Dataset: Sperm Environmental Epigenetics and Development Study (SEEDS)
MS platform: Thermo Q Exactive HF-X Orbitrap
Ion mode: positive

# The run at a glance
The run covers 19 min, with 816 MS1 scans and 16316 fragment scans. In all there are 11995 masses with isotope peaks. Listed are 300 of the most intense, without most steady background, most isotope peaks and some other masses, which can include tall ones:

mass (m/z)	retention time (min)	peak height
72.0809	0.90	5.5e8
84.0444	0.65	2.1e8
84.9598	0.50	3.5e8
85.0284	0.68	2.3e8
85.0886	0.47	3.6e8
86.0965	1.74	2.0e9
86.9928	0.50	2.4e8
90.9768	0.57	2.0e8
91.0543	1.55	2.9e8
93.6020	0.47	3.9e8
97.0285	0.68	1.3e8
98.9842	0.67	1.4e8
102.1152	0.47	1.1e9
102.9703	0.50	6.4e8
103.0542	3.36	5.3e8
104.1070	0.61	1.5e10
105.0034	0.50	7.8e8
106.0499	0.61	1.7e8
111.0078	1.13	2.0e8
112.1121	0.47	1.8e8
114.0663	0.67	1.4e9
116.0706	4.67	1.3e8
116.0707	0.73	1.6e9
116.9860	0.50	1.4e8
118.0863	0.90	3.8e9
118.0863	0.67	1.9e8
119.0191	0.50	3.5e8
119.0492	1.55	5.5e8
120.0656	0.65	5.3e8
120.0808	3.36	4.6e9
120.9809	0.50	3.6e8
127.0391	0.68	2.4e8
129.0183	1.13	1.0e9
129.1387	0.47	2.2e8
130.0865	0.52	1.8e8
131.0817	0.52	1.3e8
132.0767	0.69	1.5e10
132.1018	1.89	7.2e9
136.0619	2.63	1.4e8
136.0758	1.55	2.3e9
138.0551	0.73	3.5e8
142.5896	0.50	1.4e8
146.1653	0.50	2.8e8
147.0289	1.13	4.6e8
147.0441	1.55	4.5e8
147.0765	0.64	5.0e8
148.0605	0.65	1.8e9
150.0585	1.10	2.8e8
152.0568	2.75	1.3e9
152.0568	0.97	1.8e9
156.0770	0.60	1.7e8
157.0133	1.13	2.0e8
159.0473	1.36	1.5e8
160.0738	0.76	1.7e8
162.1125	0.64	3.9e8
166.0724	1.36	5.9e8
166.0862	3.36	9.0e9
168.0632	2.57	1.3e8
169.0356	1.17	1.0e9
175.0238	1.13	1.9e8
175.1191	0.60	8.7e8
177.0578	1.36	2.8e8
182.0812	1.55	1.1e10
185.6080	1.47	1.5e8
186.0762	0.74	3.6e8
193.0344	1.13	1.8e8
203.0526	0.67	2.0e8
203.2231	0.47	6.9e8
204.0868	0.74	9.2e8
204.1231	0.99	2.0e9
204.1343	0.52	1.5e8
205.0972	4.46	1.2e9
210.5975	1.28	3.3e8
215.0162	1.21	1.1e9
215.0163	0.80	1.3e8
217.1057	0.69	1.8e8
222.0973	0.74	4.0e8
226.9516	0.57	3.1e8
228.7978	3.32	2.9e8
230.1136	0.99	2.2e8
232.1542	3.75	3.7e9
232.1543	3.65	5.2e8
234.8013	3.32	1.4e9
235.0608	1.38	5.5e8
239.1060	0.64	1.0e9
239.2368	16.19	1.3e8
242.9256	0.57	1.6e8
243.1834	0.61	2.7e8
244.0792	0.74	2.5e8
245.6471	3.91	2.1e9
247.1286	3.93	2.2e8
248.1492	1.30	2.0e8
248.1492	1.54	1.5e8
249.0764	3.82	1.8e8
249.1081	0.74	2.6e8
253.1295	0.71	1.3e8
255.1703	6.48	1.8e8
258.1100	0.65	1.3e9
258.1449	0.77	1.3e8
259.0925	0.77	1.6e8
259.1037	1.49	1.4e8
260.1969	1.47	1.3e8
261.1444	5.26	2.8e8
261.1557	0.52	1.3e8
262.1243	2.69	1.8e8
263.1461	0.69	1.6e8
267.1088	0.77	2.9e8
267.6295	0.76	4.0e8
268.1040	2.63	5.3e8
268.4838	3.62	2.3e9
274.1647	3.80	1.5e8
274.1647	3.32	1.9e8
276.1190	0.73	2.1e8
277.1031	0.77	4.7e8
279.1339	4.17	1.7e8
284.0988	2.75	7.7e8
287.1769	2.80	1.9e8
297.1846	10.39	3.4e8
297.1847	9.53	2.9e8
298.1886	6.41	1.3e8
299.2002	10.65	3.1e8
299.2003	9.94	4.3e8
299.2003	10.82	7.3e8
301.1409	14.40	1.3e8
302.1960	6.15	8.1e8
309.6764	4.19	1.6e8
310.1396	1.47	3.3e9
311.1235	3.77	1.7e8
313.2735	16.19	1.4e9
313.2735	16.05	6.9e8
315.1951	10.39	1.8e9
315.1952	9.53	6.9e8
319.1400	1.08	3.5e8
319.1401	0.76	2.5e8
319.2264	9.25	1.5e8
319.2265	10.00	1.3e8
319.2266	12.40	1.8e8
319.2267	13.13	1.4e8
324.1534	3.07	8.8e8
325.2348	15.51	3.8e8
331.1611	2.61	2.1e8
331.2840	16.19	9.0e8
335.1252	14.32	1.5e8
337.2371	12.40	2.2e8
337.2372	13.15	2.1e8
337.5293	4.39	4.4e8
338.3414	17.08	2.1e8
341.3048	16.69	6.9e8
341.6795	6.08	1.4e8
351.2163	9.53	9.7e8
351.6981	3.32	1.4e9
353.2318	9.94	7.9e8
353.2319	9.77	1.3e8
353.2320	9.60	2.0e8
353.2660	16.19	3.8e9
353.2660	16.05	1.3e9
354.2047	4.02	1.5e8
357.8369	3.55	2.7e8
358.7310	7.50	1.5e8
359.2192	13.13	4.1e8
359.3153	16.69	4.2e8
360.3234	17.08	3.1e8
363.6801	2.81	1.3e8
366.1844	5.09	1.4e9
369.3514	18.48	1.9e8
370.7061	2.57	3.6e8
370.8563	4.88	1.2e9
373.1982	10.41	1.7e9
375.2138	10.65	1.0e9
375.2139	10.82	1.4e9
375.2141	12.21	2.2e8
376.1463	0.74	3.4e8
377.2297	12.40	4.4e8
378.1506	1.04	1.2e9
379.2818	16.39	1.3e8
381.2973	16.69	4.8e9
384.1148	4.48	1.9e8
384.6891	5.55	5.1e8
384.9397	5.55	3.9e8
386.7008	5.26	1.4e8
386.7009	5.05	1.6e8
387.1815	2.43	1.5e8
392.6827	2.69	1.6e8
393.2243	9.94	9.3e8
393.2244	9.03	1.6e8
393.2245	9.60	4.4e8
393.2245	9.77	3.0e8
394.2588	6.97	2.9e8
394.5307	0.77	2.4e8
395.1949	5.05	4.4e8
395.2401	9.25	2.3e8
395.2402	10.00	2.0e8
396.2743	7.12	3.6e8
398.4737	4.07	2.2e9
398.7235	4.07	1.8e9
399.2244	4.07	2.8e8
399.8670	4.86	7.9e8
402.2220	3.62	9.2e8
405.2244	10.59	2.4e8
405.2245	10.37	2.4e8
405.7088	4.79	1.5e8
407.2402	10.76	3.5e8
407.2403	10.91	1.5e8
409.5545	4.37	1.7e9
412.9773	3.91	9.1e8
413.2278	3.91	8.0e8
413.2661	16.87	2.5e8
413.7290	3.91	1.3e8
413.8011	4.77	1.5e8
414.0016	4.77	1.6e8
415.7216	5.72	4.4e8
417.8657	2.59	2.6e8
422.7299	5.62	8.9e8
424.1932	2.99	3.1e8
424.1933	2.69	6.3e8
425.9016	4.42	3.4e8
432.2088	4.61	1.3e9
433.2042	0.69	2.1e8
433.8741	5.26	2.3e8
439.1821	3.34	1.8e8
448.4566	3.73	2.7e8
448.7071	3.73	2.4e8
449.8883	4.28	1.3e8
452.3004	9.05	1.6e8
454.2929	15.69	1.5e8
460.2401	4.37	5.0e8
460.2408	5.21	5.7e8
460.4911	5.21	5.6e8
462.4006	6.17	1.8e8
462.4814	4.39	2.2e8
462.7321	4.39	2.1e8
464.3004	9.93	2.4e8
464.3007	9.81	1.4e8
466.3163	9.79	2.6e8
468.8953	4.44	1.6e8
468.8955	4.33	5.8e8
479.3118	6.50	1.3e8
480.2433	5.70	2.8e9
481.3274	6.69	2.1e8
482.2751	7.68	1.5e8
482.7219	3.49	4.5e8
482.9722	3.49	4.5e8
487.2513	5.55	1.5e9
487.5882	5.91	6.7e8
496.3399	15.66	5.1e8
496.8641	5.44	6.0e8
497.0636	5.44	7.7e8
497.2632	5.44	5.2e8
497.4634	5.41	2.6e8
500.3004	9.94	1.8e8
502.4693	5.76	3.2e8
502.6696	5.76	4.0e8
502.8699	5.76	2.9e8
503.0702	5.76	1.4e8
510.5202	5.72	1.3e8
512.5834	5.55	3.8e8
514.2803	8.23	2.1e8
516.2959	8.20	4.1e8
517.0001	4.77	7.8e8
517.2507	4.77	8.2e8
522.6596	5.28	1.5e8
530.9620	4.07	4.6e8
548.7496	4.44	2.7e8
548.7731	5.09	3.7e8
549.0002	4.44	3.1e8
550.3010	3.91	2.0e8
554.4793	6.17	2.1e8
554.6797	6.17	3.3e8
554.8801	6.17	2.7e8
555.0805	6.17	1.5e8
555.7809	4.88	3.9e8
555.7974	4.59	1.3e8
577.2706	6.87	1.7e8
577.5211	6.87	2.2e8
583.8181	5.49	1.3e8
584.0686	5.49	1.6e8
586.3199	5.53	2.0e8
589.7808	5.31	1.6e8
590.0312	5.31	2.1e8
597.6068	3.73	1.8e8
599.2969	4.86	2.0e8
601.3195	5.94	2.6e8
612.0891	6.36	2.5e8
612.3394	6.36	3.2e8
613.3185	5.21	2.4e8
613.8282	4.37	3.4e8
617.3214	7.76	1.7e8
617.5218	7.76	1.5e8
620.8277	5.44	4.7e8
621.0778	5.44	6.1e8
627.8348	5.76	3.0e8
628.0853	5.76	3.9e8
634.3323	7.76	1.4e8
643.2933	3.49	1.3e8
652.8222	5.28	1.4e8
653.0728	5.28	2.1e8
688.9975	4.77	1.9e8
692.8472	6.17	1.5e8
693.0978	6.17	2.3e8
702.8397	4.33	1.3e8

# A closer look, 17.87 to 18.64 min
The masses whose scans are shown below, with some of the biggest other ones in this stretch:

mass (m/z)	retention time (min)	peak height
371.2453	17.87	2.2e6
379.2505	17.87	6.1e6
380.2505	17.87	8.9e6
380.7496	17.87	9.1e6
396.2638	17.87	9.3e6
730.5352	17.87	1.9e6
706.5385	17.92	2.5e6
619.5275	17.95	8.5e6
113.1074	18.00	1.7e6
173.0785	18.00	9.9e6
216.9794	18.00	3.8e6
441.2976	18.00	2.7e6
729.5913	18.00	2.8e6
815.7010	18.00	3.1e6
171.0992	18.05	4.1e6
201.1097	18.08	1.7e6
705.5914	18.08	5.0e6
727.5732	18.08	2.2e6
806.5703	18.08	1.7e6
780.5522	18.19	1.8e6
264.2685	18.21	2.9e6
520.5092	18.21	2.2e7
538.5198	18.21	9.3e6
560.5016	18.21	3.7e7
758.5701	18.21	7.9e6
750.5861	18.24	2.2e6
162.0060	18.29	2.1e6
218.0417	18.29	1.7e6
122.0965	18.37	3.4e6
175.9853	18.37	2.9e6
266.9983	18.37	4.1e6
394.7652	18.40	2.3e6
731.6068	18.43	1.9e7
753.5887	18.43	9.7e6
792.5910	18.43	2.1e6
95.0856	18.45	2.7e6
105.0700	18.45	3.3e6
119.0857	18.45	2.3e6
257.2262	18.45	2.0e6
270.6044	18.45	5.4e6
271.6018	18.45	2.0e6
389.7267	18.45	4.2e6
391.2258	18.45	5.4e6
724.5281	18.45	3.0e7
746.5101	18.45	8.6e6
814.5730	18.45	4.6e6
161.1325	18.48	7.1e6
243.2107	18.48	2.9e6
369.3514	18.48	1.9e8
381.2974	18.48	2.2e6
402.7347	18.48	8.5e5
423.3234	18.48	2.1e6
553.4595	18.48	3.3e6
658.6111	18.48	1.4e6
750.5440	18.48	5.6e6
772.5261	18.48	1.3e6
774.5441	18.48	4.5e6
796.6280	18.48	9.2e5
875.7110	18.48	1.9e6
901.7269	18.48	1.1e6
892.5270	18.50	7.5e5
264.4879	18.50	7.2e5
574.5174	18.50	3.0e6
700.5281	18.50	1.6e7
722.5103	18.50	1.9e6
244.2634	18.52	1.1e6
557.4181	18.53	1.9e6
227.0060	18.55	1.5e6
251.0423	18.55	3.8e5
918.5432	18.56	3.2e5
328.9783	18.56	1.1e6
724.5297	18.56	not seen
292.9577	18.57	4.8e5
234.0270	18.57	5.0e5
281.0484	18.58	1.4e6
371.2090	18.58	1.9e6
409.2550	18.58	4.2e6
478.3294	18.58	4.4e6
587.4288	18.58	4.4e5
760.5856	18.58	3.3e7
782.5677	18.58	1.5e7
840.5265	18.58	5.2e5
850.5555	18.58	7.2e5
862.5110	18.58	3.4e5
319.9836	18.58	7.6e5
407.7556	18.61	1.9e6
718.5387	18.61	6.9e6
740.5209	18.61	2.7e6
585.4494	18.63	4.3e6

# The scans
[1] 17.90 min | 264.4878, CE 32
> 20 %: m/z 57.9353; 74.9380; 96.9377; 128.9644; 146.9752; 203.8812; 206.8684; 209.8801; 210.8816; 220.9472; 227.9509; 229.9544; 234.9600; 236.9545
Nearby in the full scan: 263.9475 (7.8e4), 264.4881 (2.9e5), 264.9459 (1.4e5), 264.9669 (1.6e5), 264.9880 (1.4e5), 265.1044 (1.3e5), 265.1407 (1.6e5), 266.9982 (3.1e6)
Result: No formula scored well. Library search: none. The spectrum may be mixed.

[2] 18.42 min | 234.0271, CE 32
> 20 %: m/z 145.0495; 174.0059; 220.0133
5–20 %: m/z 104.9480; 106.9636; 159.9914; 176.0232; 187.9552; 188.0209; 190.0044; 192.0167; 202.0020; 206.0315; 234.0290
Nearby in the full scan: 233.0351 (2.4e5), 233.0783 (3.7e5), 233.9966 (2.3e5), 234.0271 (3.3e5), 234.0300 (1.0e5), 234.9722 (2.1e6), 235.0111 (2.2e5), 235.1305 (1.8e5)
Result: Mass differences fit C2H4O2 to 174.0059. Tentative formulas, best first: C6H9N3O5P+ 0.32. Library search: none. The spectrum may be mixed.

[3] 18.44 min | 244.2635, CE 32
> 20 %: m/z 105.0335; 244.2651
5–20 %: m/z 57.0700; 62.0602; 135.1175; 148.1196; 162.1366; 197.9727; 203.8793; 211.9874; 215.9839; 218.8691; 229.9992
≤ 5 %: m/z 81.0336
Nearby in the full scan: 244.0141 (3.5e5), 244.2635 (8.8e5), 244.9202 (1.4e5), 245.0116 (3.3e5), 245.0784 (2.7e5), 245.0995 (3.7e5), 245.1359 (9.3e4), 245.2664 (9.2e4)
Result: Ion formula probably C15H34NO+. The spectrum may be mixed.

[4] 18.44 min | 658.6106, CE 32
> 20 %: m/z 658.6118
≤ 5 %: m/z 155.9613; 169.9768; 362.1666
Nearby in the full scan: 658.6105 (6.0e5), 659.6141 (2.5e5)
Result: The ion is C41H81NNaO3+. Another ion of the same compound would help confirm this.

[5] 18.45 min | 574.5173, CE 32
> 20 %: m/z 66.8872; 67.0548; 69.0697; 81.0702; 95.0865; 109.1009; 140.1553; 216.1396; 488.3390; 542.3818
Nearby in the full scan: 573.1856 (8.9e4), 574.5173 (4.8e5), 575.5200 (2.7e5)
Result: Small ions: 109.1009 C8H13+, 81.0702 C6H9+, 69.0697 C5H9+, 67.0548 C5H7+. No formula scored well. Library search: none.

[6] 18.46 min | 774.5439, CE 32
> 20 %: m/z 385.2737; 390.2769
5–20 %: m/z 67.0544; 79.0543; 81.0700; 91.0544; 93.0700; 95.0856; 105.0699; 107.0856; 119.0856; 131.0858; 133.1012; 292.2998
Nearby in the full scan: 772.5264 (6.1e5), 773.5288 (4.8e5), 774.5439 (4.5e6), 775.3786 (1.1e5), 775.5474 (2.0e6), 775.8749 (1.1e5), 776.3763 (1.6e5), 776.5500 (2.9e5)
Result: [M+H]+ of C45H76NO7P. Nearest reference: PE O-40:8; the fit is partial.
Peak formulas, by exact mass:
  m/z 91.0544 C7H7+
  m/z 93.0700 C7H9+
  m/z 95.0856 C7H11+
  m/z 105.0699 C8H9+
  m/z 107.0856 C8H11+
  m/z 119.0856 C9H11+
  m/z 131.0858 C10H11+
  m/z 133.1012 C10H13+
  m/z 292.2998 C20H38N+
  m/z 385.2737 C25H37O3+
  m/z 390.2769 C20H41NO4P+

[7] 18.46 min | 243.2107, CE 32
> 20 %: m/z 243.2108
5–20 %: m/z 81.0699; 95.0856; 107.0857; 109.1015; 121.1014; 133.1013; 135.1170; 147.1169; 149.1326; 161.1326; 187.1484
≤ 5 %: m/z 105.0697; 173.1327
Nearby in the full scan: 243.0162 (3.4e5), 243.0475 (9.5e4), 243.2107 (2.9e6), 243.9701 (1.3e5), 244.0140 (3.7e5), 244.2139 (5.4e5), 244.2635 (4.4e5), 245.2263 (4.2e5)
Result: The ion is C18H27+. Confidence 1.00.
Peak formulas, by exact mass:
  m/z 81.0699 C6H9+ (C12H18 lost)
  m/z 95.0856 C7H11+ (C11H16 lost)
  m/z 105.0697 C8H9+ (C10H18 lost)
  m/z 107.0857 C8H11+ (C10H16 lost)
  m/z 109.1015 C8H13+ (C10H14 lost)
  m/z 121.1014 C9H13+ (C9H14 lost)
  m/z 133.1013 C10H13+ (C8H14 lost)
  m/z 135.1170 C10H15+ (C8H12 lost)
  m/z 147.1169 C11H15+ (C7H12 lost)
  m/z 149.1326 C11H17+ (C7H10 lost)
  m/z 161.1326 C12H17+ (C6H10 lost)
  m/z 173.1327 C13H17+ (C5H10 lost)
  m/z 187.1484 C14H19+ (C4H8 lost)
  m/z 243.2108 C18H27+ precursor

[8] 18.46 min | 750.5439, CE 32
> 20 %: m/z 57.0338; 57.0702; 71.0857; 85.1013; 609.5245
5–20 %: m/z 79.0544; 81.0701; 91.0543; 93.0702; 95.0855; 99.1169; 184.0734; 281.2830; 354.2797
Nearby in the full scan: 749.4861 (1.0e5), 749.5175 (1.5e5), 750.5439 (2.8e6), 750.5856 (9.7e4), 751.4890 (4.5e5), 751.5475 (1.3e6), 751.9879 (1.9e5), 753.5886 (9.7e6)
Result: The ion is C43H77NO7P+. Confidence 0.96. Likely class: Glycerophospholipids.
Peak formulas, by exact mass:
  m/z 57.0338 C3H5O+
  m/z 57.0702 C4H9+
  m/z 71.0857 C5H11+
  m/z 79.0544 C6H7+
  m/z 81.0701 C6H9+
  m/z 85.1013 C6H13+
  m/z 91.0543 C7H7+
  m/z 93.0702 C7H9+
  m/z 95.0855 C7H11+
  m/z 99.1169 C7H15+
  m/z 184.0734 C5H15NO4P+
  m/z 354.2797 C24H36NO+
  m/z 609.5245 C41H69O3+ (C2H8NO4P lost)

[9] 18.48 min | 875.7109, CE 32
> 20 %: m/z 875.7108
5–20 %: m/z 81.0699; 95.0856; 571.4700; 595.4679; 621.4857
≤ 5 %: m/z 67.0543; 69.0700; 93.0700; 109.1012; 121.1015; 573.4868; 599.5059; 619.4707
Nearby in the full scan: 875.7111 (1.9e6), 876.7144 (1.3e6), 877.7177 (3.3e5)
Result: Likely formula C55H96O6 ([M+Na]+, ion C55H96NaO6+). Confidence 0.89.
Peak formulas, by exact mass:
  m/z 67.0543 C5H7+
  m/z 69.0700 C5H9+
  m/z 81.0699 C6H9+
  m/z 93.0700 C7H9+
  m/z 95.0856 C7H11+
  m/z 109.1012 C8H13+
  m/z 121.1015 C9H13+
  m/z 571.4700 C35H64NaO4+
  m/z 599.5059 C39H67O4+
  m/z 619.4707 C39H64NaO4+
  m/z 621.4857 C39H66NaO4+
  m/z 875.7108 C55H96NaO6+ precursor

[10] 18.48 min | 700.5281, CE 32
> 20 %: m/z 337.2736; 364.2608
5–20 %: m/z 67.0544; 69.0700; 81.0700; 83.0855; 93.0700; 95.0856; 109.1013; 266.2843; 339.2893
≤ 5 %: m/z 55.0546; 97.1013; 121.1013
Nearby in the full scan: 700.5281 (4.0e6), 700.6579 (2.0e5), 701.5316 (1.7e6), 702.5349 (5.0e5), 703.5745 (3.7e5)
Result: Level 3: C39H74NO7P | [M+H]+ | PE O-34:3 or isomer.
Peak formulas, by exact mass:
  m/z 93.0700 C7H9+
  m/z 95.0856 C7H11+
  m/z 97.1013 C7H13+
  m/z 109.1013 C8H13+
  m/z 121.1013 C9H13+
  m/z 266.2843 C18H36N+
  m/z 337.2736 C21H37O3+
  m/z 364.2608 C18H39NO4P+

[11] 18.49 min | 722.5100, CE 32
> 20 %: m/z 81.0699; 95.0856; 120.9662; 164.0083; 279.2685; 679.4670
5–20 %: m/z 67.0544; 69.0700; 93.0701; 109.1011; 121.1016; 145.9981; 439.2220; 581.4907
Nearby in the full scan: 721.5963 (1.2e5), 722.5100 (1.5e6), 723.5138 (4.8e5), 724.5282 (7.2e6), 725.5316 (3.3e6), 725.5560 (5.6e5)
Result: Elutes with scan 10, and together they fit one molecule, C39H74NO7P, as [M+H]+ there and [M+Na]+ here. That would make the ion C39H74NNaO7P+.
Peak formulas, by exact mass:
  m/z 67.0544 C5H7+
  m/z 69.0700 C5H9+
  m/z 81.0699 C6H9+
  m/z 93.0701 C7H9+
  m/z 95.0856 C7H11+
  m/z 109.1011 C8H13+
  m/z 121.1016 C9H13+
  m/z 145.9981 C2H6NNaO3P+
  m/z 164.0083 C2H8NNaO4P+
  m/z 279.2685 C19H35O+
  m/z 439.2220 C21H37NaO6P+
  m/z 581.4907 C37H66NaO3+ (C2H8NO4P lost)
  m/z 679.4670 C37H69NaO7P+ (C2H5N lost)

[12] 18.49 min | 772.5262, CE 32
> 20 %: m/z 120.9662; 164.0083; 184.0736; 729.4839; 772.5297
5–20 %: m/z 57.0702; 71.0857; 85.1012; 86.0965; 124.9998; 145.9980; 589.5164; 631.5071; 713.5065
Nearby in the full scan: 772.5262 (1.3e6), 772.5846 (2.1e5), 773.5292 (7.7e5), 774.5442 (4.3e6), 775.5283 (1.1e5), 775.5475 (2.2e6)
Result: Ion formula probably C43H76NNaO7P+. This scan alone may not settle the call. Confidence 0.76.
Peak formulas, by exact mass:
  m/z 57.0702 C4H9+
  m/z 71.0857 C5H11+
  m/z 85.1012 C6H13+
  m/z 86.0965 C5H12N+
  m/z 145.9980 C2H6NNaO3P+
  m/z 164.0083 C2H8NNaO4P+
  m/z 589.5164 C36H70NaO4+ (C7H6NO3P lost)
  m/z 729.4839 C41H71NaO7P+ (C2H5N lost)
  m/z 772.5297 C43H76NNaO7P+ precursor

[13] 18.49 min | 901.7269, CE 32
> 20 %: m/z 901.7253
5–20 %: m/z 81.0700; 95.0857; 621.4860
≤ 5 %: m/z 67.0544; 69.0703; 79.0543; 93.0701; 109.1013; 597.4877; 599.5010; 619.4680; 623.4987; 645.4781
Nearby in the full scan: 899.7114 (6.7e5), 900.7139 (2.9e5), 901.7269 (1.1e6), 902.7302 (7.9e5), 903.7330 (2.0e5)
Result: Ion formula probably C57H98NaO6+.
Peak formulas, by exact mass:
  m/z 67.0544 C5H7+
  m/z 69.0703 C5H9+
  m/z 79.0543 C6H7+
  m/z 81.0700 C6H9+
  m/z 93.0701 C7H9+
  m/z 95.0857 C7H11+
  m/z 109.1013 C8H13+
  m/z 599.5010 C37H68NaO4+
  m/z 619.4680 C39H64NaO4+
  m/z 901.7253 C57H98NaO6+ precursor

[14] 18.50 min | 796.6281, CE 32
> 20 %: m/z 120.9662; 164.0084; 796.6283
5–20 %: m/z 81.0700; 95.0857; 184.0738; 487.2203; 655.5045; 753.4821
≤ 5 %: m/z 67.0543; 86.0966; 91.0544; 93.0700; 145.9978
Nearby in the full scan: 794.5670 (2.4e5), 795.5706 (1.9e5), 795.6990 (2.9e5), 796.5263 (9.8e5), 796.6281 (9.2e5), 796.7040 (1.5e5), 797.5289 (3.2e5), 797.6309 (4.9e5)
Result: Ion formula probably C43H88N3NaO6P+. Another ion of the same compound would help confirm this. Confidence 0.50. The spectrum may be mixed.
Peak formulas, by exact mass:
  m/z 67.0543 C5H7+
  m/z 81.0700 C6H9+
  m/z 86.0966 C5H12N+
  m/z 91.0544 C7H7+
  m/z 93.0700 C7H9+
  m/z 95.0857 C7H11+
  m/z 796.6283 C43H88N3NaO6P+ precursor

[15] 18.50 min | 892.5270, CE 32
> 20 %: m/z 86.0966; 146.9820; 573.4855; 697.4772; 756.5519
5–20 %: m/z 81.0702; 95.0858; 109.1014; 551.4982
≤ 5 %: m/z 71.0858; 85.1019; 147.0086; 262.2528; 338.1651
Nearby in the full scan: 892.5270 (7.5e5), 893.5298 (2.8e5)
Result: Small ions: 109.1014 C8H13+, 95.0858 C7H11+, 86.0966 C5H12N+, 81.0702 C6H9+. No formula scored well. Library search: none.

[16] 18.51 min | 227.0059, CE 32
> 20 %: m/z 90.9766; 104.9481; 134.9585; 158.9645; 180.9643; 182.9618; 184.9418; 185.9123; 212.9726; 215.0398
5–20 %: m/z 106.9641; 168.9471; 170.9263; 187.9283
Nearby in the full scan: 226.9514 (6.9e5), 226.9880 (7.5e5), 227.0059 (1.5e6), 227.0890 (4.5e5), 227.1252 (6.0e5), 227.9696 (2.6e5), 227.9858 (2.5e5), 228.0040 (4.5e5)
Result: Likely inorganic or metal-containing ion. Confidence 0.80. The spectrum may be mixed.

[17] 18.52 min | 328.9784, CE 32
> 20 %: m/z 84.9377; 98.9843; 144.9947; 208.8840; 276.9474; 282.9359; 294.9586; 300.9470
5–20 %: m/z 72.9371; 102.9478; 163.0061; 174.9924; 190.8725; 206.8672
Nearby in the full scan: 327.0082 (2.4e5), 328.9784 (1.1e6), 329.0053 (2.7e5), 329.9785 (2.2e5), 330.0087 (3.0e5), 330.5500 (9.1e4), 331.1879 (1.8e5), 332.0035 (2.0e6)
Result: Likely inorganic or metal-containing ion. Confidence 0.80.

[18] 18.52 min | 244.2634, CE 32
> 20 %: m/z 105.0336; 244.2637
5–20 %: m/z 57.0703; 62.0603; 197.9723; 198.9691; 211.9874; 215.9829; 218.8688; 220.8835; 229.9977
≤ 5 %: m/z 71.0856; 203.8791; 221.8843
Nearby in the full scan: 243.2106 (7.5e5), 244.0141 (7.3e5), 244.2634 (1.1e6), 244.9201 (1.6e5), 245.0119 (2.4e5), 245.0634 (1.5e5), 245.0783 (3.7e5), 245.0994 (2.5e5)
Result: Likely formula C15H33NO ([M+H]+, ion C15H34NO+). The spectrum may be mixed.

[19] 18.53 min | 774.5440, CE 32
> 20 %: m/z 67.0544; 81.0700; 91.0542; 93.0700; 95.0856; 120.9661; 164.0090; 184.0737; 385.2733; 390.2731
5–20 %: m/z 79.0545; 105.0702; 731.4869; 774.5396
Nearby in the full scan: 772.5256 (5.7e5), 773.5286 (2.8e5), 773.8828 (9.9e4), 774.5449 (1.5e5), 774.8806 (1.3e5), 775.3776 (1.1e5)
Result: The ion is C45H77NO7P+. This scan alone may not settle the call. Confidence 0.92. The spectrum may be mixed.
Peak formulas, by exact mass:
  m/z 67.0544 C5H7+
  m/z 79.0545 C6H7+
  m/z 81.0700 C6H9+
  m/z 91.0542 C7H7+
  m/z 93.0700 C7H9+
  m/z 95.0856 C7H11+
  m/z 105.0702 C8H9+
  m/z 184.0737 C5H15NO4P+
  m/z 385.2733 C25H37O3+
  m/z 731.4869 C42H70NO7P+•
  m/z 774.5396 C45H77NO7P+ precursor

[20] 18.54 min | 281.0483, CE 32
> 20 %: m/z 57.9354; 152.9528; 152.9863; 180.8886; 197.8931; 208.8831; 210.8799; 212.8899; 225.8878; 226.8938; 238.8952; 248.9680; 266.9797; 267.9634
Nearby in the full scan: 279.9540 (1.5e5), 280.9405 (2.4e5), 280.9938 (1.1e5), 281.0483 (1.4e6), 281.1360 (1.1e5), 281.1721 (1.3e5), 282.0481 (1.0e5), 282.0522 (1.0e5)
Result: Likely inorganic or metal-containing ion. Confidence 0.80.

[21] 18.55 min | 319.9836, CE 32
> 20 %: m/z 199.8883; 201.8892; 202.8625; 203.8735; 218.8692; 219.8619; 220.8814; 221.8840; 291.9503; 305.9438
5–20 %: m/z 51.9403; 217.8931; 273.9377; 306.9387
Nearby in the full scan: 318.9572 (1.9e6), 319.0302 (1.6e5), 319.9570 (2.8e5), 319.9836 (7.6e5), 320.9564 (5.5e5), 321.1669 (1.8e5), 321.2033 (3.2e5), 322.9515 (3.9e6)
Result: Likely inorganic or metal-containing ion. Confidence 0.80.

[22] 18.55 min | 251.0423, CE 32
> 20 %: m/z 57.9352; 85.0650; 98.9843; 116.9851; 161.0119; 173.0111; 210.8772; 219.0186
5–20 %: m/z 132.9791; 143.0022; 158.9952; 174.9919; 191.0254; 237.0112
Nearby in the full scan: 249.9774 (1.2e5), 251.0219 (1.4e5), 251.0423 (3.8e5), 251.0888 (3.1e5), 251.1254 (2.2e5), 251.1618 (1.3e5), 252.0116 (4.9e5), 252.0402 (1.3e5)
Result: Small ions: 85.0650 C5H9O+. No formula scored well. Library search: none. The spectrum may be mixed.

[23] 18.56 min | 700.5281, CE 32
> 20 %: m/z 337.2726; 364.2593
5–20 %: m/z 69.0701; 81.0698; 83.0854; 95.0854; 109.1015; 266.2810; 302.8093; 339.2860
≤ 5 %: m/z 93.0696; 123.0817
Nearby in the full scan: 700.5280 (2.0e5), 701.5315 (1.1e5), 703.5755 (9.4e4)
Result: The ion is C39H75NO7P+.

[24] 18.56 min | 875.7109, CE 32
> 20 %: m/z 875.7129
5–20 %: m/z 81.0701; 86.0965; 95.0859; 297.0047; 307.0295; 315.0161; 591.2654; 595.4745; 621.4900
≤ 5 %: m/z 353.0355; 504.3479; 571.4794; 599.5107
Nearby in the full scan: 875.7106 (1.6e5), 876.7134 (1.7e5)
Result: Small ions: 95.0859 C7H11+, 86.0965 C5H12N+, 81.0701 C6H9+. No formula scored well. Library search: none.

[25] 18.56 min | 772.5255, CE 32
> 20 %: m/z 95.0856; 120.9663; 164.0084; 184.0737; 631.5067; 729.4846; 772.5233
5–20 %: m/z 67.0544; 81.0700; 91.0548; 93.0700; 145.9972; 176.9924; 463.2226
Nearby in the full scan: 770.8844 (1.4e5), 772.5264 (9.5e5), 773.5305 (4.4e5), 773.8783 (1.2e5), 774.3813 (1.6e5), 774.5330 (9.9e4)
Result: Ion formula probably C43H76NNaO7P+. Confidence 0.76.
Peak formulas, by exact mass:
  m/z 67.0544 C5H7+
  m/z 81.0700 C6H9+
  m/z 91.0548 C7H7+
  m/z 93.0700 C7H9+
  m/z 95.0856 C7H11+
  m/z 145.9972 C2H6NNaO3P+
  m/z 164.0084 C2H8NNaO4P+
  m/z 176.9924 C3H7NaO5P+
  m/z 463.2226 C23H37NaO6P+
  m/z 729.4846 C41H71NaO7P+ (C2H5N lost)
  m/z 772.5233 C43H76NNaO7P+ precursor

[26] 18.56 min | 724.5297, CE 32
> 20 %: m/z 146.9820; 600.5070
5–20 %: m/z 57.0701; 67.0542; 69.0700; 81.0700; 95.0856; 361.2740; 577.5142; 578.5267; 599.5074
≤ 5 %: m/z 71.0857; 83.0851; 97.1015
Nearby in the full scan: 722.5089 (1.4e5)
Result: Ion formula probably C41H75NO7P+. Some main peaks are unassigned, so the spectrum may be mixed.

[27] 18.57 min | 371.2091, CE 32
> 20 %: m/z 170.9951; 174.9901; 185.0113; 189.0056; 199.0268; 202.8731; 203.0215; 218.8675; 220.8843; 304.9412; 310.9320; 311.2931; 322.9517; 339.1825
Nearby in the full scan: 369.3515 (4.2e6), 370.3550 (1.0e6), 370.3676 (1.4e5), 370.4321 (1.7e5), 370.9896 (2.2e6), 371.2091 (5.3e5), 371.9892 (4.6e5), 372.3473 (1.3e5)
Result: Mass differences fit CH4O to 339.1825. No formula scored well. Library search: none. The spectrum may be mixed.

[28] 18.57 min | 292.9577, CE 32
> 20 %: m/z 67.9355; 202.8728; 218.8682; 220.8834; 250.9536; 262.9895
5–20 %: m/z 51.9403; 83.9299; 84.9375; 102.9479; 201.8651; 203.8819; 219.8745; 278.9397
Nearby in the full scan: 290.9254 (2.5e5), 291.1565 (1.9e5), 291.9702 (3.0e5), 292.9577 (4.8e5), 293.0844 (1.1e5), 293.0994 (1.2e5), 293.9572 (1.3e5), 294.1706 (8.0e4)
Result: Likely inorganic or metal-containing ion. Confidence 0.80.

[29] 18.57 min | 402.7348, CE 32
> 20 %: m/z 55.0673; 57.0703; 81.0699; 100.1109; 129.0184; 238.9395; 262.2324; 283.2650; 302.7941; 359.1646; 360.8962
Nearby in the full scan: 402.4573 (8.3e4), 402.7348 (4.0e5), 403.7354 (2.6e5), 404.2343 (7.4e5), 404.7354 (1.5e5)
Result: Small ions: 129.0184 C5H5O4+, 81.0699 C6H9+, 57.0703 C4H9+. No formula scored well. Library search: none.

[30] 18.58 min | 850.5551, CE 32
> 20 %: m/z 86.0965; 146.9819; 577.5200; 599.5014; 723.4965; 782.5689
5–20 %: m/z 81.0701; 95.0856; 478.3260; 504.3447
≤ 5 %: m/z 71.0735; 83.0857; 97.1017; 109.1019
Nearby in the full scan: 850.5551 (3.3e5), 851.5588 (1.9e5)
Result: Small ions: 95.0856 C7H11+, 86.0965 C5H12N+, 81.0701 C6H9+. No formula scored well. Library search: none.

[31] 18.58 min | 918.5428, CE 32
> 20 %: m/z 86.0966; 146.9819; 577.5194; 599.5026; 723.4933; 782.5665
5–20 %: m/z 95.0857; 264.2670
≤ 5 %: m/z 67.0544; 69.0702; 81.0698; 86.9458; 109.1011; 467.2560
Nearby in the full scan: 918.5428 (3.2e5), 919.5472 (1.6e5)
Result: Small ions: 95.0857 C7H11+, 86.0966 C5H12N+. No formula scored well. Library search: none.

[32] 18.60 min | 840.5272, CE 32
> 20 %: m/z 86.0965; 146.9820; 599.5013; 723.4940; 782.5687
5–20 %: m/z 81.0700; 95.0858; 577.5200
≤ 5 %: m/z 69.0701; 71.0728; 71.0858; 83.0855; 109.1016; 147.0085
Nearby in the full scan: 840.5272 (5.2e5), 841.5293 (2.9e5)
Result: Small ions: 95.0858 C7H11+, 86.0965 C5H12N+, 81.0700 C6H9+. No formula scored well. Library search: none.

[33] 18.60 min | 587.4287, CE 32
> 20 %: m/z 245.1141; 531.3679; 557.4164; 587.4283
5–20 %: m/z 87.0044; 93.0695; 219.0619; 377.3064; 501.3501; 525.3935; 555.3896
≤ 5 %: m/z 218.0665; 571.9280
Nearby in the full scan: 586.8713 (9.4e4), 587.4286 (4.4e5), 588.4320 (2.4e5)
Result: Mass differences fit C4H8 to 531.3679. Small ions: 93.0695 C7H9+. Tentative formulas, best first: C34H60NaO6+ 0.18. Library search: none.

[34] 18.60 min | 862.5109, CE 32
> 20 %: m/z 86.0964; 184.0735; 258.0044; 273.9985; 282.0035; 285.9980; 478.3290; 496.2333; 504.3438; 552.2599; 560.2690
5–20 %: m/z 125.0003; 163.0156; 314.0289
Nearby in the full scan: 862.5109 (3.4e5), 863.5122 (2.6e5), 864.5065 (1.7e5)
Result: Small ions: 86.0964 C5H12N+. No formula scored well. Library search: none.

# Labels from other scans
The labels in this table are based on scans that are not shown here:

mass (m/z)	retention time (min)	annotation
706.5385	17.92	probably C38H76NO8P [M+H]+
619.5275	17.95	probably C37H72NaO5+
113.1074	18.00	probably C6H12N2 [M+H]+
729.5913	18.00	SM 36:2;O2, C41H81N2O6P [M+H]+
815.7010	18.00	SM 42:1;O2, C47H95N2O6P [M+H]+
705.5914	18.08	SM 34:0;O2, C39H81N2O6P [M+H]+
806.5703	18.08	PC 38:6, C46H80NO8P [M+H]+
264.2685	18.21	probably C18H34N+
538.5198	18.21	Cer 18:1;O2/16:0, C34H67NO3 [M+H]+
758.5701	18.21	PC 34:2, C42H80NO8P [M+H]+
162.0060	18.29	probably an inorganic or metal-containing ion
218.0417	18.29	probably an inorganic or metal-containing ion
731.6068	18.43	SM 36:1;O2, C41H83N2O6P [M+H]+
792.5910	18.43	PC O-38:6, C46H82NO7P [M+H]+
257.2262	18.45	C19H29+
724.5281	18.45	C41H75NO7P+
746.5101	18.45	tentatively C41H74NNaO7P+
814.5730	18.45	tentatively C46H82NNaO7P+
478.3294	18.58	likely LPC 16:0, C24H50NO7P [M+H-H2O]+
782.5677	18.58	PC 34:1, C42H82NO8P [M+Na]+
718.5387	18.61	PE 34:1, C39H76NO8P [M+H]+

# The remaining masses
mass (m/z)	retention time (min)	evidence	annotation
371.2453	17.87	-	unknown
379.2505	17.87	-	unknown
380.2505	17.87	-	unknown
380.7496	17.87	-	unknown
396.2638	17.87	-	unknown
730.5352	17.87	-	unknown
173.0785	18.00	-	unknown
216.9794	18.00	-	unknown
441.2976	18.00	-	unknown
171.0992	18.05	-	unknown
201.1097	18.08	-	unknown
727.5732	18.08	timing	probably [M+Na]+ of the molecule that gives 705.5914 (SM 34:0;O2)
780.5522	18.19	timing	probably [M+Na]+ of the molecule that gives 758.5701 (PC 34:2)
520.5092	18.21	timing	probably [M+H-H2O]+ of the molecule that gives 538.5198 (Cer 18:1;O2/16:0)
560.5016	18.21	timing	probably [M+Na]+ of the molecule that gives 538.5198 (Cer 18:1;O2/16:0)
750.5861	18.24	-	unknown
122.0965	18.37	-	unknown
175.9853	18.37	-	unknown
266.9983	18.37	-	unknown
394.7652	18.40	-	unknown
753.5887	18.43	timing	probably [M+Na]+ of the molecule that gives 731.6068 (SM 36:1;O2)
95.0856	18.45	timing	probably an in-source fragment of the molecule that gives 774.5441 (tentatively PE O-40:8 or an isomer)
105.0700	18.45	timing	probably an in-source fragment of the molecule that gives 774.5441 (tentatively PE O-40:8 or an isomer)
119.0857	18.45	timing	probably an in-source fragment of the molecule that gives 774.5441 (tentatively PE O-40:8 or an isomer)
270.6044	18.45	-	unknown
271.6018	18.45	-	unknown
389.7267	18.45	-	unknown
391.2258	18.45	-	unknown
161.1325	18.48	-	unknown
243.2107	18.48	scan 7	C18H27+
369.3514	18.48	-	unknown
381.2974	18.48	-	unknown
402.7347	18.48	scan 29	unknown
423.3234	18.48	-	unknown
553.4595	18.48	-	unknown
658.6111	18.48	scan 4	probably C41H81NNaO3+
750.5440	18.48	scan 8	C43H77NO7P+
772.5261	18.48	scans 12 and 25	tentatively C43H76NNaO7P+
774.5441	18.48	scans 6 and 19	tentatively PE O-40:8 or an isomer, C45H76NO7P [M+H]+
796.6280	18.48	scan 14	tentatively C43H88N3NaO6P+ (the spectrum may be mixed)
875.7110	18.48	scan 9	probably C55H96O6 [M+Na]+
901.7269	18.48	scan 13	tentatively C57H98NaO6+
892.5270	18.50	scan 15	unknown
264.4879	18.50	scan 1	unknown
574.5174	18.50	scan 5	unknown
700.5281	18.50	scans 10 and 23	tentatively PE O-34:3 or an isomer, C39H74NO7P [M+H]+
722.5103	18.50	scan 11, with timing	probably [M+Na]+ of the molecule that gives 700.5281 (tentatively PE O-34:3 or an isomer)
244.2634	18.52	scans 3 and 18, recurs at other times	probably C15H33NO [M+H]+ (the spectrum may be mixed) (perhaps background, or a peak's tail)
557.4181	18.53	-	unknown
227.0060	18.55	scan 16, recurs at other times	probably an inorganic or metal-containing ion (perhaps background, or a peak's tail)
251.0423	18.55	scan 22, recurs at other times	unknown (perhaps background, or a peak's tail)
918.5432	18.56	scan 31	unknown
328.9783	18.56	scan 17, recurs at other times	probably an inorganic or metal-containing ion (perhaps background, or a peak's tail)
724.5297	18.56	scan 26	tentatively C41H75NO7P+ (the spectrum may be mixed) (not in the survey scan, so doubtful)
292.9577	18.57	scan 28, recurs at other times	probably an inorganic or metal-containing ion (perhaps background, or a peak's tail)
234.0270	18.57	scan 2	unknown
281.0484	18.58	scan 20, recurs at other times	probably an inorganic or metal-containing ion (perhaps background, or a peak's tail)
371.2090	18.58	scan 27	unknown
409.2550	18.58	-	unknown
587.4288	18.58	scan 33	unknown
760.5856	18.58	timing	probably [M+H]+ of the molecule that gives 782.5677 (PC 34:1)
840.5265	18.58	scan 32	unknown
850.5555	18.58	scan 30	unknown
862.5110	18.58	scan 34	unknown
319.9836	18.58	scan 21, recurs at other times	probably an inorganic or metal-containing ion (perhaps background, or a peak's tail)
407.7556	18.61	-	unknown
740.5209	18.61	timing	probably [M+Na]+ of the molecule that gives 718.5387 (PE 34:1)
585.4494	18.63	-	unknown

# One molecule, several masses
- At 18.08 min, 2 masses probably come from one molecule, SM 34:0;O2 (C39H81N2O6P): 705.5914 [M+H]+ and 727.5732 [M+Na]+.
- At 18.21 min, 3 masses probably come from one molecule, Cer 18:1;O2/16:0 (C34H67NO3): 538.5198 [M+H]+, 560.5016 [M+Na]+ and 520.5092 [M+H-H2O]+.
- At 18.21 min, 2 masses probably come from one molecule, PC 34:2 (C42H80NO8P): 758.5701 [M+H]+ and 780.5522 [M+Na]+.
- At 18.43 min, 2 masses probably come from one molecule, SM 36:1;O2 (C41H83N2O6P): 731.6068 [M+H]+ and 753.5887 [M+Na]+.
- At 18.48 min, 4 masses probably come from one molecule, tentatively PE O-40:8 or an isomer (C45H76NO7P): 774.5441 [M+H]+, 95.0856 fragment, 105.0700 fragment and 119.0857 fragment.
- At 18.50 min, 2 masses probably come from one molecule, tentatively PE O-34:3 or an isomer (C39H74NO7P): 700.5281 [M+H]+ and 722.5103 [M+Na]+.
- At 18.58 min, 2 masses probably come from one molecule, PC 34:1 (C42H82NO8P): 782.5677 [M+Na]+ and 760.5856 [M+H]+.
- At 18.61 min, 2 masses probably come from one molecule, PE 34:1 (C39H76NO8P): 718.5387 [M+H]+ and 740.5209 [M+Na]+.